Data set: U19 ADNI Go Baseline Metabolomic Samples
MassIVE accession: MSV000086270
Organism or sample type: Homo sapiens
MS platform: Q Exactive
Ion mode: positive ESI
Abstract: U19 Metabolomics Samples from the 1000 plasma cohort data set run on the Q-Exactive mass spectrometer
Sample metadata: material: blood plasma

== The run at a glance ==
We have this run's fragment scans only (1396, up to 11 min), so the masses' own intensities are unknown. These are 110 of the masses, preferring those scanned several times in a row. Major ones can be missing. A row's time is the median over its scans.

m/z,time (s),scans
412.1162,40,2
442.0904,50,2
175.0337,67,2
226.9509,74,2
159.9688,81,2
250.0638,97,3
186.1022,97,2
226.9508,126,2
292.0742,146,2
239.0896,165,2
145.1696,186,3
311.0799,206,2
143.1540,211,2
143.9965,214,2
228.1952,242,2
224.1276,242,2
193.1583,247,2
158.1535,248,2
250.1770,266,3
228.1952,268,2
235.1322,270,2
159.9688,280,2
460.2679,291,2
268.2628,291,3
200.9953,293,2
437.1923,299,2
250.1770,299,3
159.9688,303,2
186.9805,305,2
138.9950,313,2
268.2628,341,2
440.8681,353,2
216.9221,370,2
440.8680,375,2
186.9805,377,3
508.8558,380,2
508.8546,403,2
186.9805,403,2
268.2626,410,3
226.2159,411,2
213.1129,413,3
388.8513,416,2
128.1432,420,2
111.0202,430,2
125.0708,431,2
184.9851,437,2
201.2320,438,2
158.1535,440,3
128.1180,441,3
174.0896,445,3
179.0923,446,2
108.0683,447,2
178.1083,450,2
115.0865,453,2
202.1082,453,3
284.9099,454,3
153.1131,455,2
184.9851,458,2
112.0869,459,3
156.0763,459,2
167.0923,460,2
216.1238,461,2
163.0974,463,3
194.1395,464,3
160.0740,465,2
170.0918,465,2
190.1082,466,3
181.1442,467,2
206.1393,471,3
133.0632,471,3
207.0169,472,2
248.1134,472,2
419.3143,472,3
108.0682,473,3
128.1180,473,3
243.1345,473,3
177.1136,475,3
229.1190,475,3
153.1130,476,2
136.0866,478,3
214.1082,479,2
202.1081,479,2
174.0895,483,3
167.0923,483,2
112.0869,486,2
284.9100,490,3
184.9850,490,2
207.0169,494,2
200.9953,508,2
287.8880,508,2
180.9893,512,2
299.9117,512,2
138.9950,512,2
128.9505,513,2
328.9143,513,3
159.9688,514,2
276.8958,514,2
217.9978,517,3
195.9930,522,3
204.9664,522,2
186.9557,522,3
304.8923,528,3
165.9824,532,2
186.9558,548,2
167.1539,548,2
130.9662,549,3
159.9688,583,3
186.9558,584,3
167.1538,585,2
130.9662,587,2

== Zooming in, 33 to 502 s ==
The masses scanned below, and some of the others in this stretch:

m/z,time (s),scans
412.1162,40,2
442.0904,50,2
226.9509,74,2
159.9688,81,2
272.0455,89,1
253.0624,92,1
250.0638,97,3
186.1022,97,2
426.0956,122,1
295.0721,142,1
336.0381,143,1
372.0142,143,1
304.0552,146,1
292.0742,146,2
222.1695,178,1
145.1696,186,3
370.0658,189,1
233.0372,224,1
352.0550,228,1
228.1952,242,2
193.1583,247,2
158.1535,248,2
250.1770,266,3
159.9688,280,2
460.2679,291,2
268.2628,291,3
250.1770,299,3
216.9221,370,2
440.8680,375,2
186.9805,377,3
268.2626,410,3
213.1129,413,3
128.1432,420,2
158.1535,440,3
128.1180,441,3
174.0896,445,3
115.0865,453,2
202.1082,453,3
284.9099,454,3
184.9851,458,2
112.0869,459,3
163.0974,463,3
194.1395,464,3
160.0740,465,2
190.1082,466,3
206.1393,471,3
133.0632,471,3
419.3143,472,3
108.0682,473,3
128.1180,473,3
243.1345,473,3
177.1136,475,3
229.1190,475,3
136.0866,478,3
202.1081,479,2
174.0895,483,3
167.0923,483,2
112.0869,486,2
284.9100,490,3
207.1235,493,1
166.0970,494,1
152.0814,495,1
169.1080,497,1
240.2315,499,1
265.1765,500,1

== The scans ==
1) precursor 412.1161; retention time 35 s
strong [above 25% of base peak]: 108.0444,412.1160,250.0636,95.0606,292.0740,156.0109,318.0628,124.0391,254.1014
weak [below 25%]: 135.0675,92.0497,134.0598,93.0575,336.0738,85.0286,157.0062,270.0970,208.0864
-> Likely O=S(=O)(Nc1ccccn1)c1ccc(NC2OC(CO)C(O)C(O)C2O)cc1 (C17H21N3O7S, [M+H]+). Estimated probability 0.75. Likely class: Benzene and substituted derivatives.
Possible structures for C17H21N3O7S [M+H]+ (probability): O=S(=O)(Nc1ccccn1)c1ccc(NC2OC(CO)C(O)C(O)C2O)cc1 (0.75); something else (0.25)
Peaks: 412.1160 C17H22N3O7S+ precursor; 292.0740 C13H14N3O3S+; 270.0970 C12H16NO6+; 254.1014 C12H16NO5+ (*c1ccc(NC2OC(CO)C(O)C(O)C2O)cc1); 250.0636 C11H12N3O2S+ (*Nc1ccc(S(=O)(=O)Nc2ccccn2)cc1); 208.0864 C13H10N3+; 157.0062 C5H5N2O2S+ (*S(=O)(=O)Nc1ccccn1); 156.0109 C6H6NO2S+; 135.0675 C8H9NO+•; 134.0598 C8H8NO+; 124.0391 C6H6NO2+; 108.0444 C6H6NO+; 95.0606 C5H7N2+ (*Nc1ccccn1); 93.0575 C6H7N+•; 92.0497 C6H6N+; 85.0286 C4H5O2+

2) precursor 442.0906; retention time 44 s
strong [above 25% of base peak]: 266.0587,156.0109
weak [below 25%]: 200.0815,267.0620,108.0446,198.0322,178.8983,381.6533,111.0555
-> [M+H]+ of C17H19N3O9S; a weak lead is Nc1ccc(S(=O)(=O)Nc2ccc(OC3OC(C(=O)O)C(O)C(O)C3O)cn2)cc1 or something close to it. Estimated probability 0.69. Likely class: Organooxygen compounds.
Peaks: 266.0587 C11H12N3O3S+; 200.0815 C11H10N3O+; 198.0322 C7H8N3O2S+; 156.0109 C6H6NO2S+; 111.0555 C5H7N2O+; 108.0446 C6H6NO+

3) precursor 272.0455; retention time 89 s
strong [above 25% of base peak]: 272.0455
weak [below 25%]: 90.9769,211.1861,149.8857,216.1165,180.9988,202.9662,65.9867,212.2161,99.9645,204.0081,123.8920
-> Composition C11H11N3NaO2S+; not identified further. This ion alone may not settle the call.

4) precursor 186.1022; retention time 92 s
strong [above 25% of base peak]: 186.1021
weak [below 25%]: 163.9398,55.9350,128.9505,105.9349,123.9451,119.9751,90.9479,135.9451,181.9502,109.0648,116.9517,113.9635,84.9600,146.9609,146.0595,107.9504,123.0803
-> Small ions: 123.0803 C8H11O+, 109.0648 C7H9O+.

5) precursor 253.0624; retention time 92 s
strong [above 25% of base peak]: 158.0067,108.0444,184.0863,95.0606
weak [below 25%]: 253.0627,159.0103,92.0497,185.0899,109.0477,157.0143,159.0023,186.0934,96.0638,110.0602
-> Small ions: 110.0602 C6H8NO+, 108.0444 C6H6NO+, 95.0606 C5H7N2+, 92.0497 C6H6N+.

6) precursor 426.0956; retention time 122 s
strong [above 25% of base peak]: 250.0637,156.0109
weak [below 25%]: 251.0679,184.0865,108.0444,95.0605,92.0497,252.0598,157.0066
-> [M+H]+ of C17H19N3O8S; best candidate, uncertain: Nc1ccc(S(=O)(=O)N(c2ccccn2)C2OC(C(=O)O)C(O)C(O)C2O)cc1. Estimated probability 0.53.
Possible structures for C17H19N3O8S [M+H]+ (probability): Nc1ccc(S(=O)(=O)N(c2ccccn2)C2OC(C(=O)O)C(O)C(O)C2O)cc1 (0.53); O=C(O)C1OC(Nc2ccc(S(=O)(=O)Nc3ccccn3)cc2)C(O)C(O)C1O (0.06); something else (0.41)
Peaks: 250.0637 C11H12N3O2S+; 184.0865 C11H10N3+; 157.0066 C5H5N2O2S+; 156.0109 C6H6NO2S+; 108.0444 C6H6NO+; 95.0605 C5H7N2+; 92.0497 C6H6N+

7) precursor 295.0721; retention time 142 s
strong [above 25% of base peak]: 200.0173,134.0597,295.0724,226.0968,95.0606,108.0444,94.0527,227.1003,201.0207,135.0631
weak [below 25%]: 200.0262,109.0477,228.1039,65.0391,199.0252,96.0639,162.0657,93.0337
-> Small ions: 108.0444 C6H6NO+, 95.0606 C5H7N2+, 93.0337 C6H5O+.

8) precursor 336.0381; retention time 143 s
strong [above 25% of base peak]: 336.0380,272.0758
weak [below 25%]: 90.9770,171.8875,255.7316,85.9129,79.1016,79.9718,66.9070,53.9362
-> Likely inorganic or metal-containing ion. Estimated probability 0.65.

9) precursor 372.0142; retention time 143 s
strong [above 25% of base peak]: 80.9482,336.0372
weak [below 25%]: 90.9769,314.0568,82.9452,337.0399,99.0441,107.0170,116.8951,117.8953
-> Precursor loses HCl to 336.0372. Small ions: 99.0441 C5H7O2+.

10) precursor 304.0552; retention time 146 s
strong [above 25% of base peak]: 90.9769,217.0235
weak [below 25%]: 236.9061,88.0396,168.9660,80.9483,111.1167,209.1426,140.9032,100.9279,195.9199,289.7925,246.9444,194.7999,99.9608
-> Small ions: 88.0396 C3H6NO2+.

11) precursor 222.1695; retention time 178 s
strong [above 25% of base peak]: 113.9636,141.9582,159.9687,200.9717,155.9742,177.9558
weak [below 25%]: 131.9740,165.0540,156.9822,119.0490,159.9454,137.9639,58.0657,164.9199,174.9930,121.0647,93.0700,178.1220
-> Unknown.

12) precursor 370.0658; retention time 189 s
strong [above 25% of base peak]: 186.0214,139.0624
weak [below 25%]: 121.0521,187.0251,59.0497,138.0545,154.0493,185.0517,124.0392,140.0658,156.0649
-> [M+H]+ of C15H13F2N3O4S; best candidate, uncertain: COc1c(CS(=O)c2nc3ccc(OC(F)F)cc3[nH]2)[nH]ccc1=O. Estimated probability 0.61. Likely class: Benzimidazoles.
Possible structures for C15H13F2N3O4S [M+H]+ (probability): COc1c(CS(=O)c2nc3ccc(OC(F)F)cc3[nH]2)[nH]ccc1=O (0.61); COc1ccnc(CS(=O)c2nc3ccc(OC(F)F)cc3[nH]2)c1O (in silico) (0.04); something else (0.35)
Peaks: 186.0214 C7H8NO3S+; 139.0624 C7H9NO2+•; 138.0545 C7H8NO2+; 124.0392 C6H6NO2+; 121.0521 C7H7NO+•; 59.0497 C3H7O+

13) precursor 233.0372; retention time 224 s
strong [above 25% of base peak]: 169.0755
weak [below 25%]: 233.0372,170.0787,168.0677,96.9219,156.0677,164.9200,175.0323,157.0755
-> Likely formula C11H8N2O2S ([M+H]+, ion C11H9N2O2S+). Estimated probability 0.87.
Possible structures for C11H8N2O2S [M+H]+ (probability): 10H-pyrido[3,2-b][1,4]benzothiazine 5,5-dioxide, O=S1(=O)c2ccccc2Nc2ncccc21 (0.17); O=S1(=O)c2ccccc2N=C2C=CC=CN21 (in silico) (0.07); pyrido[2,1-c][1,2,4]benzothiadiazine 5,5-dioxide, O=S1(=O)N=C2C=CC=CN2c2ccccc21 (0.03); something else (0.73)
Peaks: 233.0372 C11H9N2O2S+ precursor; 175.0323 C9H7N2S+ loss of C2H2O2; 169.0755 C11H9N2+ loss of O2S; 168.0677 C11H8N2+•; 157.0755 C10H9N2+ loss of CO2S

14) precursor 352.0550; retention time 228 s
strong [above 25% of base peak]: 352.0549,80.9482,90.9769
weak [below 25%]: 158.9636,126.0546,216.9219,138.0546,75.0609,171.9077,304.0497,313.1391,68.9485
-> Likely inorganic or metal-containing ion. Estimated probability 0.80.

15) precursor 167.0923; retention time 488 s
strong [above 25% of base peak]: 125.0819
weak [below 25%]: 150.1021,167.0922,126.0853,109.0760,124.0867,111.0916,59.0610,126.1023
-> Composition C7H11N4O+; not identified further. Estimated probability 0.98. Likely class: Organonitrogen compounds.
Peaks: 167.0922 C7H11N4O+ precursor; 125.0819 C5H9N4+ loss of C2H2O; 124.0867 C6H10N3+ loss of HNCO; 111.0916 C6H11N2+ loss of CN2O; 109.0760 C6H9N2+ loss of CH2N2O; 59.0610 C2H7N2+

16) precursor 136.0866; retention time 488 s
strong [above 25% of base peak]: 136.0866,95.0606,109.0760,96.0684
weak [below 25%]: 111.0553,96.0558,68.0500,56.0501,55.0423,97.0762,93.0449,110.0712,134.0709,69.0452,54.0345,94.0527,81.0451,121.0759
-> Composition C7H10N3+; not identified further. Estimated probability 0.94.
Peaks: 136.0866 C7H10N3+ precursor; 110.0712 C5H8N3+ loss of C2H2; 109.0760 C6H9N2+ loss of HCN; 97.0762 C5H9N2+ loss of C2HN; 96.0558 C4H6N3+ loss of C3H4; 95.0606 C5H7N2+ loss of C2H3N; 94.0527 C5H6N2+•; 93.0449 C5H5N2+ loss of C2H5N; 81.0451 C4H5N2+ loss of C3H5N; 69.0452 C3H5N2+ loss of C4H5N; 68.0500 C4H6N+ loss of C3H4N2; 56.0501 C3H6N+ loss of C4H4N2; 54.0345 C3H4N+ loss of C4H6N2

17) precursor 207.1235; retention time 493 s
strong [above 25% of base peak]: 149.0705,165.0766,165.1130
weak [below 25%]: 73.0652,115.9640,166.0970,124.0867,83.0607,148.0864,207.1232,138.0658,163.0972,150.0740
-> Ion formula probably C10H15N4O+. Estimated probability 0.88.
Peaks: 207.1232 C10H15N4O+ precursor; 166.0970 C8H12N3O+ loss of C2H3N; 165.1130 C8H13N4+ loss of C2H2O; 165.0766 C7H9N4O+ loss of C3H6; 163.0972 C8H11N4+ loss of C2H4O; 149.0705 C8H9N2O+ loss of C2H6N2; 148.0864 C8H10N3+ loss of C2H5NO; 138.0658 C6H8N3O+ loss of C4H7N; 124.0867 C6H10N3+ loss of C4H5NO; 83.0607 C4H7N2+; 73.0652 C4H9O+

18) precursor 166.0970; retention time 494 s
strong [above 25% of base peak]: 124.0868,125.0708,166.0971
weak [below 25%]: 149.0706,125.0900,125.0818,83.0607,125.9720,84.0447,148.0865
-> Composition C8H12N3O+; not identified further. Estimated probability 0.99.
Peaks: 166.0971 C8H12N3O+ precursor; 149.0706 C8H9N2O+ loss of NH3; 148.0865 C8H10N3+ loss of H2O; 125.0708 C6H9N2O+ loss of C2H3N; 124.0868 C6H10N3+ loss of C2H2O; 84.0447 C4H6NO+ loss of C4H6N2; 83.0607 C4H7N2+ loss of C4H5NO

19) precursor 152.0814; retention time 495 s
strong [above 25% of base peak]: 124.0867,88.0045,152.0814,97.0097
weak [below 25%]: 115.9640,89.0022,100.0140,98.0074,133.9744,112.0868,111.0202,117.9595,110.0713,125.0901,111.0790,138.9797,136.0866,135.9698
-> Composition C7H10N3O+; not identified further. Estimated probability 0.98.
Possible structures (probability): 1-Methyl-L-histidine, Cn1cnc(CC(N)C(=O)O)c1 as [M+H-H2O]+ (0.28); N-Methylhistidine, CNC(Cc1cnc[nH]1)C(=O)O as [M+H-H2O]+ (0.08); 3-methylhistidine, C[n+]1c[nH]cc1CC(N)C(=O)O as [M+H-H2O]+ (0.04); something else (0.60)
Peaks: 152.0814 C7H10N3O+ precursor; 124.0867 C6H10N3+ loss of CO; 110.0713 C5H8N3+ loss of C2H2O

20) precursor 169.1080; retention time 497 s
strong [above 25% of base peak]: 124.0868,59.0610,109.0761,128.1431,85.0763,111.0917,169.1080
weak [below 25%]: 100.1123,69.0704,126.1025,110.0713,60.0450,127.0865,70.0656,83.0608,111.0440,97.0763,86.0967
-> Composition C7H13N4O+; not identified further. Estimated probability 0.96.
Peaks: 169.1080 C7H13N4O+ precursor; 127.0865 C6H11N2O+ loss of CH2N2; 126.1025 C6H12N3+ loss of HNCO; 124.0868 C6H10N3+ loss of CH3NO; 111.0917 C6H11N2+ loss of CH2N2O; 110.0713 C5H8N3+ loss of C2H5NO; 109.0761 C6H9N2+ loss of CH4N2O; 97.0763 C5H9N2+ loss of C2H4N2O; 86.0967 C5H12N+ loss of C2HN3O; 85.0763 C4H9N2+ loss of C3H4N2O; 83.0608 C4H7N2+ loss of C3H6N2O; 70.0656 C4H8N+ loss of C3H5N3O; 69.0704 C5H9+; 60.0450 C2H6NO+; 59.0610 C2H7N2+

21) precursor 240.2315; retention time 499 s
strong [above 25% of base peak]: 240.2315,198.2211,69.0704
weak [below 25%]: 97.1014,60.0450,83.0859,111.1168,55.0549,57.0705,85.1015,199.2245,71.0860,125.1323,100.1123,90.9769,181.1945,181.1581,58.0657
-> Composition C15H30NO+; not identified further. Estimated probability 1.00.
Peaks: 240.2315 C15H30NO+ precursor; 198.2211 C13H28N+ loss of C2H2O; 181.1945 C13H25+ loss of C2H5NO; 181.1581 C12H21O+ loss of C3H9N; 125.1323 C9H17+; 111.1168 C8H15+; 100.1123 C6H14N+; 97.1014 C7H13+; 85.1015 C6H13+; 83.0859 C6H11+; 71.0860 C5H11+; 69.0704 C5H9+; 60.0450 C2H6NO+; 58.0657 C3H8N+; 57.0705 C4H9+; 55.0549 C4H7+

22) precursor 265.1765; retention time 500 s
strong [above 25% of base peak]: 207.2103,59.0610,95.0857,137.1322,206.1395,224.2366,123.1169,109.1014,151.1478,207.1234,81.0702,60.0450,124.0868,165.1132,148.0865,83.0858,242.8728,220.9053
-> Ion formula probably C12H21N6O+. This ion alone may not settle the call. Estimated probability 0.56.
Peaks: 207.1234 C10H15N4O+ loss of C2H6N2; 206.1395 C10H16N5+ loss of C2H5NO; 165.1132 C8H13N4+; 148.0865 C8H10N3+; 124.0868 C6H10N3+; 109.1014 C8H13+; 95.0857 C7H11+; 83.0858 C6H11+; 81.0702 C6H9+; 60.0450 C2H6NO+; 59.0610 C2H7N2+

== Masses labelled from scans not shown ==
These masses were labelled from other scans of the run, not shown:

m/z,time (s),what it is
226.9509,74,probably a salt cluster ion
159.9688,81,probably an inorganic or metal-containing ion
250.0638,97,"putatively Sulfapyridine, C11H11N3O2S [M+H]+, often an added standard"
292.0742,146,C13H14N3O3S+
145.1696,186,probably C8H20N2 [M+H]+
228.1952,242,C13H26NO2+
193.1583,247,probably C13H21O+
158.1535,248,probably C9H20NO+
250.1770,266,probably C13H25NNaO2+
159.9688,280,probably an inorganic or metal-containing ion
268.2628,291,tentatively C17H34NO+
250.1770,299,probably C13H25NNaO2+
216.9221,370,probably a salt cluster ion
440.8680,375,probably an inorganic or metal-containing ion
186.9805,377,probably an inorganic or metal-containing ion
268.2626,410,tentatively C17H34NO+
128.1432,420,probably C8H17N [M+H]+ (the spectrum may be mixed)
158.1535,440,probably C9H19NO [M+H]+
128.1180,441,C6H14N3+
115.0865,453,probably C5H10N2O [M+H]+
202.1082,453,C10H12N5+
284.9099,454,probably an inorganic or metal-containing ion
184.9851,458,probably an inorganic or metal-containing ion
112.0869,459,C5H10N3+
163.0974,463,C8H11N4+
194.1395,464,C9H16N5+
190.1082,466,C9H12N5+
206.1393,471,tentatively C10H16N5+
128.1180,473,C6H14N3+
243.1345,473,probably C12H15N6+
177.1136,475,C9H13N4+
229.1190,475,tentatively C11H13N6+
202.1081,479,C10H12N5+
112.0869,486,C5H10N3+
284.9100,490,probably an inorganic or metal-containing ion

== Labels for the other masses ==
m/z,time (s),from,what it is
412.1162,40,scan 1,"likely O=S(=O)(Nc1ccccn1)c1ccc(NC2OC(CO)C(O)C(O)C2O)cc1, C17H21N3O7S [M+H]+"
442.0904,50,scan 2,"tentatively Nc1ccc(S(=O)(=O)Nc2ccc(OC3OC(C(=O)O)C(O)C(O)C3O)cn2)cc1 or an isomer, C17H19N3O9S [M+H]+"
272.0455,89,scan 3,probably C11H11N3NaO2S+
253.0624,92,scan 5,unknown
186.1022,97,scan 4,unknown
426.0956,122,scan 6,"tentatively Nc1ccc(S(=O)(=O)N(c2ccccn2)C2OC(C(=O)O)C(O)C(O)C2O)cc1, C17H19N3O8S [M+H]+"
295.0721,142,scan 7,unknown
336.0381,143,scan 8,probably an inorganic or metal-containing ion
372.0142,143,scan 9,unknown
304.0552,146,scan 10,unknown
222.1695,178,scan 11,unknown
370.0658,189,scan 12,"tentatively COc1c(CS(=O)c2nc3ccc(OC(F)F)cc3[nH]2)[nH]ccc1=O, C15H13F2N3O4S [M+H]+"
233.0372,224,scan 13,probably C11H8N2O2S [M+H]+
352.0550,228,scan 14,probably an inorganic or metal-containing ion
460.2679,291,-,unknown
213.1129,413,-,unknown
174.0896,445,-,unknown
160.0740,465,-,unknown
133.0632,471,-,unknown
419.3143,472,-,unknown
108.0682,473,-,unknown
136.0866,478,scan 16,C7H10N3+
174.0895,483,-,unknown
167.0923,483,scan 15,C7H11N4O+
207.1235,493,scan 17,tentatively C10H15N4O+
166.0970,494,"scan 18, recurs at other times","C8H12N3O+ (perhaps background, or a peak's tail)"
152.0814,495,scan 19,C7H10N3O+
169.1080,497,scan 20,C7H13N4O+
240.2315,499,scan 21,C15H30NO+
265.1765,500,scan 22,tentatively C12H21N6O+